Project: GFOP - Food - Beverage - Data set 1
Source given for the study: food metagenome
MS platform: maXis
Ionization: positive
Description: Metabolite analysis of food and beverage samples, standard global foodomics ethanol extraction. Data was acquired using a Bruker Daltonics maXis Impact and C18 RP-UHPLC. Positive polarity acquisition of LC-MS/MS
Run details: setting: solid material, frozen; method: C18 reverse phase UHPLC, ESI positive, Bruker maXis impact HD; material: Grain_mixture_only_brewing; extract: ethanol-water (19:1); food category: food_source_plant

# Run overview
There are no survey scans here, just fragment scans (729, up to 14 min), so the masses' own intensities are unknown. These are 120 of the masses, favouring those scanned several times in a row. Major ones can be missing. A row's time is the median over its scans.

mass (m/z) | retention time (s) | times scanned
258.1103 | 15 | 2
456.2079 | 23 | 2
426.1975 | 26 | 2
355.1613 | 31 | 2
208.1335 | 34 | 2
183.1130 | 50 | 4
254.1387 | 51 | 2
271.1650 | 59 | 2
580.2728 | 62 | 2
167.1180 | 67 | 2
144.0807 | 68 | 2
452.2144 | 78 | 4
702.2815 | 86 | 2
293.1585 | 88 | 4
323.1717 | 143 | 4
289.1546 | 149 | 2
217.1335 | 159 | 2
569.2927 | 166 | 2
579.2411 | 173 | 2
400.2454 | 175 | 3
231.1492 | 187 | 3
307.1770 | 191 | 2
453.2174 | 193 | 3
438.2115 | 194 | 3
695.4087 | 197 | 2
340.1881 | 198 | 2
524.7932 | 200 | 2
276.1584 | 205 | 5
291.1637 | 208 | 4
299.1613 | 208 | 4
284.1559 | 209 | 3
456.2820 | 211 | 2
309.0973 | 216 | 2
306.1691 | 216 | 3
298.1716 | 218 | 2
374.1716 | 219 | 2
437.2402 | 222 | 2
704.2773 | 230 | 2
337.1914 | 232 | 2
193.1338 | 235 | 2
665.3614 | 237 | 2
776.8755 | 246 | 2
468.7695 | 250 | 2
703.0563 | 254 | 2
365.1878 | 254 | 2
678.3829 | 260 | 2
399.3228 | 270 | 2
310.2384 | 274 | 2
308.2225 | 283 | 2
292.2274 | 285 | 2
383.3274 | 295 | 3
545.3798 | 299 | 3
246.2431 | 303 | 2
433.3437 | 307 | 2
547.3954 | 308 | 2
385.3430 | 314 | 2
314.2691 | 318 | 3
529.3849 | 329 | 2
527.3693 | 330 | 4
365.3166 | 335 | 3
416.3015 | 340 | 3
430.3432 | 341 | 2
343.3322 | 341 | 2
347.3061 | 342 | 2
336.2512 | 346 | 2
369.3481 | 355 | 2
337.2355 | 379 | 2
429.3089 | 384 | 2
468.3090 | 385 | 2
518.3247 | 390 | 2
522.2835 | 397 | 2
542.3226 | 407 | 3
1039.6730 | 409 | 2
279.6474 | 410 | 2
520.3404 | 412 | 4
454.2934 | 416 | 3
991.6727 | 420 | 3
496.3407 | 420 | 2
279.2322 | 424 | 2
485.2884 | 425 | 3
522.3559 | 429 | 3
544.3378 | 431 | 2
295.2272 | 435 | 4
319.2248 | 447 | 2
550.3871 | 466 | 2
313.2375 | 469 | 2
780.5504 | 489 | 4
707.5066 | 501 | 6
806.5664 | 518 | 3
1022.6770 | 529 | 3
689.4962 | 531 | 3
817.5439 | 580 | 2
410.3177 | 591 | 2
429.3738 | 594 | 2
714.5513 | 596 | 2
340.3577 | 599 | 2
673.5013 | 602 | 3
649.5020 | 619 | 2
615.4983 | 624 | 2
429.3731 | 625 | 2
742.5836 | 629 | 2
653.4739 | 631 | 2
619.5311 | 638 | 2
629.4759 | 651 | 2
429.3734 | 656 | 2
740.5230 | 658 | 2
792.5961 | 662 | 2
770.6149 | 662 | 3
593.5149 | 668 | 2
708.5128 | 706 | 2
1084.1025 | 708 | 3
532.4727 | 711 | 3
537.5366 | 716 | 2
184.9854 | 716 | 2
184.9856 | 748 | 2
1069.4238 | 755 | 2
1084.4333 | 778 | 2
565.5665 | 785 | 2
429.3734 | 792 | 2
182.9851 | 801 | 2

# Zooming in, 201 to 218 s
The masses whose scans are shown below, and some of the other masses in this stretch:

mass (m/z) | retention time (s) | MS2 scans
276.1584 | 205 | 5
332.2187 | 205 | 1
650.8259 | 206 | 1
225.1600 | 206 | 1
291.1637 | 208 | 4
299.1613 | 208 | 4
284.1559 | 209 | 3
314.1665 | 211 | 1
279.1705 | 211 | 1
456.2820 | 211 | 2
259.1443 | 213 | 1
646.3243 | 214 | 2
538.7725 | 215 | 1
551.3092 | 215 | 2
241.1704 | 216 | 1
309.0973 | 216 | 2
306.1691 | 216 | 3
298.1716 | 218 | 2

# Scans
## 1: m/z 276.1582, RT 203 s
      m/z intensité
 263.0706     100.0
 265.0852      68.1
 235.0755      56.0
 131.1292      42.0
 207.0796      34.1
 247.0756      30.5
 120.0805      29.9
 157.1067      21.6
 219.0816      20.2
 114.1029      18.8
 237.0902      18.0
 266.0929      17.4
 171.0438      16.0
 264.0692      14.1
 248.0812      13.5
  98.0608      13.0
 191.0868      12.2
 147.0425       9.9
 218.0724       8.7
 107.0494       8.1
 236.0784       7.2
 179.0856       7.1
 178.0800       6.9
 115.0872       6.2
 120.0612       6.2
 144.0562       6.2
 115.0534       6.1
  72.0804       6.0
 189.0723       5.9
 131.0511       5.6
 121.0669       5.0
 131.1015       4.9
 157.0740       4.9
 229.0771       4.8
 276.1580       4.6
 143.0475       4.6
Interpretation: Fragments with one fitting formula: 131.1292 C5H15N4+, 120.0805 C8H10N+, 115.0872 C5H11N2O+, 114.1029 C5H12N3+, 107.0494 C7H7O+, 98.0608 C5H8NO+, 72.0804 C4H10N+.

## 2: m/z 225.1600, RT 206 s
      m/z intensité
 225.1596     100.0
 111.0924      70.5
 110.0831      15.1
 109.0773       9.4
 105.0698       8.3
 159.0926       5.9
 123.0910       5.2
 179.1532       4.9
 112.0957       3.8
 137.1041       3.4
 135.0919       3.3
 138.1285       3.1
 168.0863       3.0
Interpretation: Ion formula C12H21N2O2+; adduct and structure open.
Peaks:
  105.0698 = C8H9+
  111.0924 = C6H11N2+
  123.0910 = C7H11N2+
  135.0919 = C8H11N2+
  138.1285 = C9H16N+
  159.0926 = C10H11N2+
  225.1596 = C12H21N2O2+ (precursor)

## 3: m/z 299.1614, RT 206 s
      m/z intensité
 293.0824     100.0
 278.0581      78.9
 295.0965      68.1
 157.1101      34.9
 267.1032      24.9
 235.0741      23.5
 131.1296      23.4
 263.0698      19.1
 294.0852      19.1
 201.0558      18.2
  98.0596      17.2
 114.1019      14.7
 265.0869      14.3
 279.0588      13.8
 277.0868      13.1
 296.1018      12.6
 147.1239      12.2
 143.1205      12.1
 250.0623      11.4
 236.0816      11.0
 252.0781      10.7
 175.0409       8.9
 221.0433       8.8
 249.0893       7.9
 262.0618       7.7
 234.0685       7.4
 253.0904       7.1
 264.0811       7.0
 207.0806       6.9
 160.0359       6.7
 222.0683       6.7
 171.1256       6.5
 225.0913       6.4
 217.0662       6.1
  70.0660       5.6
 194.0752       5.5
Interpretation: Fragments with one fitting formula: 147.1239 C5H15N4O+, 131.1296 C5H15N4+.

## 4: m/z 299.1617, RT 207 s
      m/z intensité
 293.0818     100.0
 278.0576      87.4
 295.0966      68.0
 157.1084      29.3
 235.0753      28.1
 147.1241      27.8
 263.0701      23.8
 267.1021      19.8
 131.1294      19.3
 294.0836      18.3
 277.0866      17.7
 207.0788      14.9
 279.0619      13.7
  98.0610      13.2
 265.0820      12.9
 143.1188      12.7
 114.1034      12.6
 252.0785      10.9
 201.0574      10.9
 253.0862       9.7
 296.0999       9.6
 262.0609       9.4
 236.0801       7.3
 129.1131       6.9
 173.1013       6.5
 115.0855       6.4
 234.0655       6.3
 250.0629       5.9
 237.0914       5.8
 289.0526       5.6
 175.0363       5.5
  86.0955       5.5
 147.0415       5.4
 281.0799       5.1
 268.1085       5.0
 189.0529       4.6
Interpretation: Fragments with one fitting formula: 157.1084 C6H13N4O+, 147.1241 C5H15N4O+, 143.1188 C7H15N2O+, 131.1294 C5H15N4+, 129.1131 C5H13N4+.

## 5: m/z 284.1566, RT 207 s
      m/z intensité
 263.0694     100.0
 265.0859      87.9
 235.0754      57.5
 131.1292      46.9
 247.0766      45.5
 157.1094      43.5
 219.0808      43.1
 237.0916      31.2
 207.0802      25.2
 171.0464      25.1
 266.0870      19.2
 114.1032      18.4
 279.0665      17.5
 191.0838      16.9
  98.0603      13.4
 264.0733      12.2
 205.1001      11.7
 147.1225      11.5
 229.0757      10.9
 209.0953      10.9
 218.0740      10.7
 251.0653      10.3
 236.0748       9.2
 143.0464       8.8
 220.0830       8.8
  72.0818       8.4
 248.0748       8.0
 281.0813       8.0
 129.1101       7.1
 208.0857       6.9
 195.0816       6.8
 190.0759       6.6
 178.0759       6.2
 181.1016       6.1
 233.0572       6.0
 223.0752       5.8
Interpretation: Fragments with one fitting formula: 98.0603 C5H8NO+.

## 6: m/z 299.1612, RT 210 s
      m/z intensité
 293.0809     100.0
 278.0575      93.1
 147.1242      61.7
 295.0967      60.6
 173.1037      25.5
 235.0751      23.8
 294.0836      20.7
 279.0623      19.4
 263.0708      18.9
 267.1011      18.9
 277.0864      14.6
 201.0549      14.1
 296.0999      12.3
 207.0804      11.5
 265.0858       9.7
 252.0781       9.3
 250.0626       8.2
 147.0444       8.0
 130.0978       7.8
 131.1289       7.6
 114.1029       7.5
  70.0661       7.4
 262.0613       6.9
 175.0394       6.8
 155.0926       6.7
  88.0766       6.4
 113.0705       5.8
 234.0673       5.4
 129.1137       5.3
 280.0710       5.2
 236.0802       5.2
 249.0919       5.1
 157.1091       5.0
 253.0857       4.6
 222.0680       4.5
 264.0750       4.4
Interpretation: Fragments with one fitting formula: 147.1242 C5H15N4O+, 131.1289 C5H15N4+, 130.0978 C5H12N3O+, 129.1137 C5H13N4+, 114.1029 C5H12N3+, 113.0705 C5H9N2O+.

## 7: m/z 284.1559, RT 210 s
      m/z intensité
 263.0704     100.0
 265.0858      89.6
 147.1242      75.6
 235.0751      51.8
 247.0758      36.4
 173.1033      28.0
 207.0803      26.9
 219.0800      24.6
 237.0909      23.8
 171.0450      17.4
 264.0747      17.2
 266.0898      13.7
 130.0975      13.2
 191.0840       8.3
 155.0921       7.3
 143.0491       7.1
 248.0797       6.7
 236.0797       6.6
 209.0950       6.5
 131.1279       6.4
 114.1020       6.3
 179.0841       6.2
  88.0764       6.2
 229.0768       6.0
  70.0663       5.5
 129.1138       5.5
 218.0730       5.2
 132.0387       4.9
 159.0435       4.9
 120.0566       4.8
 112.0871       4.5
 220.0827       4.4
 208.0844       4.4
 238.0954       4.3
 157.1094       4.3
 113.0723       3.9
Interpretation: Fragments with one fitting formula: 147.1242 C5H15N4O+, 130.0975 C5H12N3O+, 129.1138 C5H13N4+, 114.1020 C5H12N3+.

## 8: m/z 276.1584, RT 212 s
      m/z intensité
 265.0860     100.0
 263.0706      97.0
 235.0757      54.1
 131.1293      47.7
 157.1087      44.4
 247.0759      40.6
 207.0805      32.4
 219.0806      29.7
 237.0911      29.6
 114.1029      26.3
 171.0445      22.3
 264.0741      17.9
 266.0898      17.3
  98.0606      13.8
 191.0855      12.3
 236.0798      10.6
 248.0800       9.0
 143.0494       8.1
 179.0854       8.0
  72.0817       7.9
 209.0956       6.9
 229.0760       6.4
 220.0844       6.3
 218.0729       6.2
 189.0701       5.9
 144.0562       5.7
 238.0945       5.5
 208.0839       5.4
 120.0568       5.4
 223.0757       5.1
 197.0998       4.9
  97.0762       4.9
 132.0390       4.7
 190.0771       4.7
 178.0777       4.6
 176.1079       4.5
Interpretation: Fragments with one fitting formula: 157.1087 C6H13N4O+, 131.1293 C5H15N4+, 114.1029 C5H12N3+, 98.0606 C5H8NO+.

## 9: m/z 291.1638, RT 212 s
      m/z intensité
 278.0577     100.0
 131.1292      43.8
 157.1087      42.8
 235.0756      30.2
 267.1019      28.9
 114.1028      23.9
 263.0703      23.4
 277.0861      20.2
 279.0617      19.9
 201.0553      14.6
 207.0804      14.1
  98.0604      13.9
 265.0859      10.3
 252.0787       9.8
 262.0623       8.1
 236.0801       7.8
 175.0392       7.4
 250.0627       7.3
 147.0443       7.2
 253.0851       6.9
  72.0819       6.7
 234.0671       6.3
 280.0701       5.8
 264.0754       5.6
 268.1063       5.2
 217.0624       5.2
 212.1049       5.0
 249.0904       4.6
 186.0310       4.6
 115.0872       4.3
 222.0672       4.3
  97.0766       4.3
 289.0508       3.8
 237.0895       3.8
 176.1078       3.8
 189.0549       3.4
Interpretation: Fragments with one fitting formula: 131.1292 C5H15N4+, 114.1028 C5H12N3+.

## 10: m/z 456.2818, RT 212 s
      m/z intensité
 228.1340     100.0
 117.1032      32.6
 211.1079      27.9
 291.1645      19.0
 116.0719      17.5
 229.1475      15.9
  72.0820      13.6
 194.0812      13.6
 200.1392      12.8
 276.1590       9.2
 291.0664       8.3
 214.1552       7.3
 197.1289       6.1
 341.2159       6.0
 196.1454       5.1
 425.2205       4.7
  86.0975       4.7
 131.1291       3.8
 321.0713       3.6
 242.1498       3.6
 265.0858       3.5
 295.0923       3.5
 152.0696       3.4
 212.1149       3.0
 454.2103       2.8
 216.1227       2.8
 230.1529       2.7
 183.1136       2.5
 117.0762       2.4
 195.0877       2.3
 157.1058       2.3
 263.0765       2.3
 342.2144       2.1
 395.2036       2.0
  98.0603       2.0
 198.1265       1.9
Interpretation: C21H38N5O6+; most likely C21H37N5O6 as [M+H]+. No structure assigned.
Peaks:
  86.0975 = C5H12N+
  117.1032 = C5H13N2O+
  194.0812 = C10H12NO3+
  196.1454 = C10H18N3O+
  197.1289 = C10H17N2O2+
  200.1392 = C9H18N3O2+
  211.1079 = C10H15N2O3+
  214.1552 = C10H20N3O2+
  228.1340 = C10H18N3O3+
  229.1475 = C15H19NO+•
  276.1590 = C16H22NO3+
Ranked candidates for C21H37N5O6 [M+H]+:
  CCC(C)C(NC(=O)C(CCC(N)=O)NC(=O)C(N)C(C)C)C(=O)N1CCCC1C(=O)O (in silico) (8%)
  CC(C)CC(NC(=O)C(CCC(N)=O)NC(=O)C(N)C(C)C)C(=O)N1CCCC1C(=O)O (in silico) (5%)
  other (87%)

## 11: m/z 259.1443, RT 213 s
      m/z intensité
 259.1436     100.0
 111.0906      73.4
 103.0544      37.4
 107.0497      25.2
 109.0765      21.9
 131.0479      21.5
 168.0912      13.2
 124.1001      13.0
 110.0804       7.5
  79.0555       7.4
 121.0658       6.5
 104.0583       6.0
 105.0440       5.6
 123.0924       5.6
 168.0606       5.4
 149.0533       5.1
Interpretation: Best ion formula, uncertain: C15H19N2O2+. This ion alone may not settle the call.

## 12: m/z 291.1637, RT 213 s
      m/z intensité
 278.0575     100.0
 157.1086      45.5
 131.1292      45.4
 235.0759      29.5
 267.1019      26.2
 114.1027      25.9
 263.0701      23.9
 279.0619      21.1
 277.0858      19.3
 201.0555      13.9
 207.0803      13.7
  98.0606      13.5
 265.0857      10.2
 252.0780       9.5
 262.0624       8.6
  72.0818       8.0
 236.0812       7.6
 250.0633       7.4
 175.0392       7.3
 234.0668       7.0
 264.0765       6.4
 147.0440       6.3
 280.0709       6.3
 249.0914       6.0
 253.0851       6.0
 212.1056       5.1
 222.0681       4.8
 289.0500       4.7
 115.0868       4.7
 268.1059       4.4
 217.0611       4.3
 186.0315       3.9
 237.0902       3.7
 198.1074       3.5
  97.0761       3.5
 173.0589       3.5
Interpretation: Fragments with one fitting formula: 131.1292 C5H15N4+, 114.1027 C5H12N3+.

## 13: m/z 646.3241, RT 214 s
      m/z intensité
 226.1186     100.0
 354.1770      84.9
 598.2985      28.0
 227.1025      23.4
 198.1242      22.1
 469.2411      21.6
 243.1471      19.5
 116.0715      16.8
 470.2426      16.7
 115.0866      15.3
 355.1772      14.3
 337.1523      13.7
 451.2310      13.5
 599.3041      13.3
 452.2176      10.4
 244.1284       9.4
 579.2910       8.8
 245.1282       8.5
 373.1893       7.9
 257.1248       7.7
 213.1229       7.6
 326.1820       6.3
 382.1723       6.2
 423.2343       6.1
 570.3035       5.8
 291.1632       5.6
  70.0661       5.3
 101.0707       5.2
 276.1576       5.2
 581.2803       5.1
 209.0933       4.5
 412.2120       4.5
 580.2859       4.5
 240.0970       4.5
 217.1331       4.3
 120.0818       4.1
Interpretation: Fragments with one fitting formula: 116.0715 C5H10NO2+, 115.0866 C5H11N2O+, 101.0707 C4H9N2O+.

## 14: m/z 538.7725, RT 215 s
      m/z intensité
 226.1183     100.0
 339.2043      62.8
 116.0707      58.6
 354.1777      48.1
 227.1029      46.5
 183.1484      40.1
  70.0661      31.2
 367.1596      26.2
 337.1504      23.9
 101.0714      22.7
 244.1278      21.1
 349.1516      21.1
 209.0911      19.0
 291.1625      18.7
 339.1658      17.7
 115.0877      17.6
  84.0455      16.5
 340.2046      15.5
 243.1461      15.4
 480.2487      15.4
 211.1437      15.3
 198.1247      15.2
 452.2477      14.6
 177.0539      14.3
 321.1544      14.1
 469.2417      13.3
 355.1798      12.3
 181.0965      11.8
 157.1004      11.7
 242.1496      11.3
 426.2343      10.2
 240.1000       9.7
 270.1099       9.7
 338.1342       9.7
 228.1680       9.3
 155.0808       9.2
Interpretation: Fragments with one fitting formula: 116.0707 C5H10NO2+, 101.0714 C4H9N2O+.

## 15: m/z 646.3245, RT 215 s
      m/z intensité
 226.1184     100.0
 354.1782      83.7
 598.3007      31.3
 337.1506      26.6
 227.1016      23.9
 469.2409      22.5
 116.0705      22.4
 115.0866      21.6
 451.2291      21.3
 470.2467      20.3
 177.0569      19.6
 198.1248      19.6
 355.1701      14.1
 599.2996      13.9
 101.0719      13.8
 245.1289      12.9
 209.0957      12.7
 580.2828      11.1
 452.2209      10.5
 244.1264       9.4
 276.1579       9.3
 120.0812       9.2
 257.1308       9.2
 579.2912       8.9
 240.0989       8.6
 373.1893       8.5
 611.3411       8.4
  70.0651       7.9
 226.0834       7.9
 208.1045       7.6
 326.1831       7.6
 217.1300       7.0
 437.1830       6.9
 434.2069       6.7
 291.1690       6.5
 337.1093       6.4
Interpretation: Fragments with one fitting formula: 120.0812 C8H10N+, 116.0705 C5H10NO2+, 115.0866 C5H11N2O+, 70.0651 C4H8N+.

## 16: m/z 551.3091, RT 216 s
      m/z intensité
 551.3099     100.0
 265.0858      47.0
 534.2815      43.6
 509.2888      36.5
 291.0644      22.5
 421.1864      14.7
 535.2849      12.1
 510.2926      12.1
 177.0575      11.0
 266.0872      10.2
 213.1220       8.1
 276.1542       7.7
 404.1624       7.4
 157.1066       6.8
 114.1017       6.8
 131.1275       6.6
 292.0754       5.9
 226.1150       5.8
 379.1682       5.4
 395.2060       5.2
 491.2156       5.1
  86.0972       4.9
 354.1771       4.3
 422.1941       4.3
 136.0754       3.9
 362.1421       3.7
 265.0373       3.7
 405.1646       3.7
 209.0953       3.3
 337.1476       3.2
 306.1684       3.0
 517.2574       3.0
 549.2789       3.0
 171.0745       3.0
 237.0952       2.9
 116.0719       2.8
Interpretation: Tentatively Hordatine A, NC(N)=NCCCCNC(=O)C=Cc1ccc2c(c1)C(C(=O)NCCCCN=C(N)N)C(c1ccc(O)cc1)O2 (C28H38N8O4, [M+H]+). Likely class: 2-arylbenzofuran flavonoids.
Peaks:
  86.0972 = C5H12N+
  136.0754 = C8H10NO+
  177.0575 = C13H7N+•
  213.1220 = C8H15N5O2+•
  265.0858 = C17H13O3+
  306.1684 = C13H20N7O2+
  395.2060 = C20H25N7O2+•
  404.1624 = C23H22N3O4+
  422.1941 = C21H24N7O3+
  509.2888 = C27H37N6O4+
  534.2815 = C28H36N7O4+
  551.3099 = C28H39N8O4+ (precursor)
Ranked candidates for C28H38N8O4 [M+H]+:
  Hordatine A, NC(N)=NCCCCNC(=O)C=Cc1ccc2c(c1)C(C(=O)NCCCCN=C(N)N)C(c1ccc(O)cc1)O2 (64%)
  NNC=NCCCCNC(=O)C=Cc1ccc2c(c1)C(C(=O)NCCCCN=CNN)C(c1ccc(O)cc1)O2 (4%)
  other (32%)

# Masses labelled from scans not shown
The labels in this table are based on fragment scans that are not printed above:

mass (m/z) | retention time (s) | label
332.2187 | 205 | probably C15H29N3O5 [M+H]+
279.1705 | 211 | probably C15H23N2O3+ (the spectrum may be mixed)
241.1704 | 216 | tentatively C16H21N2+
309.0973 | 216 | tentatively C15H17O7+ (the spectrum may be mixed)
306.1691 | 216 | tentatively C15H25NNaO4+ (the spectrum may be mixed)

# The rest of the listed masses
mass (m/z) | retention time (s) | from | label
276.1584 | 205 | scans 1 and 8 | unassigned
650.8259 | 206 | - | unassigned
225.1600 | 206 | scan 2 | C12H21N2O2+
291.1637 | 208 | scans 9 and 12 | unassigned
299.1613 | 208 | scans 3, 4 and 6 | unassigned
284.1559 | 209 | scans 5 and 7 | unassigned
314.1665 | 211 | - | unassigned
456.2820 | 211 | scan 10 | probably C21H37N5O6 [M+H]+
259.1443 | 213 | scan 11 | tentatively C15H19N2O2+
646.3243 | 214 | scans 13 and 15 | unassigned
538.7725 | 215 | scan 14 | unassigned
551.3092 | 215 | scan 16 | tentatively Hordatine A, C28H38N8O4 [M+H]+
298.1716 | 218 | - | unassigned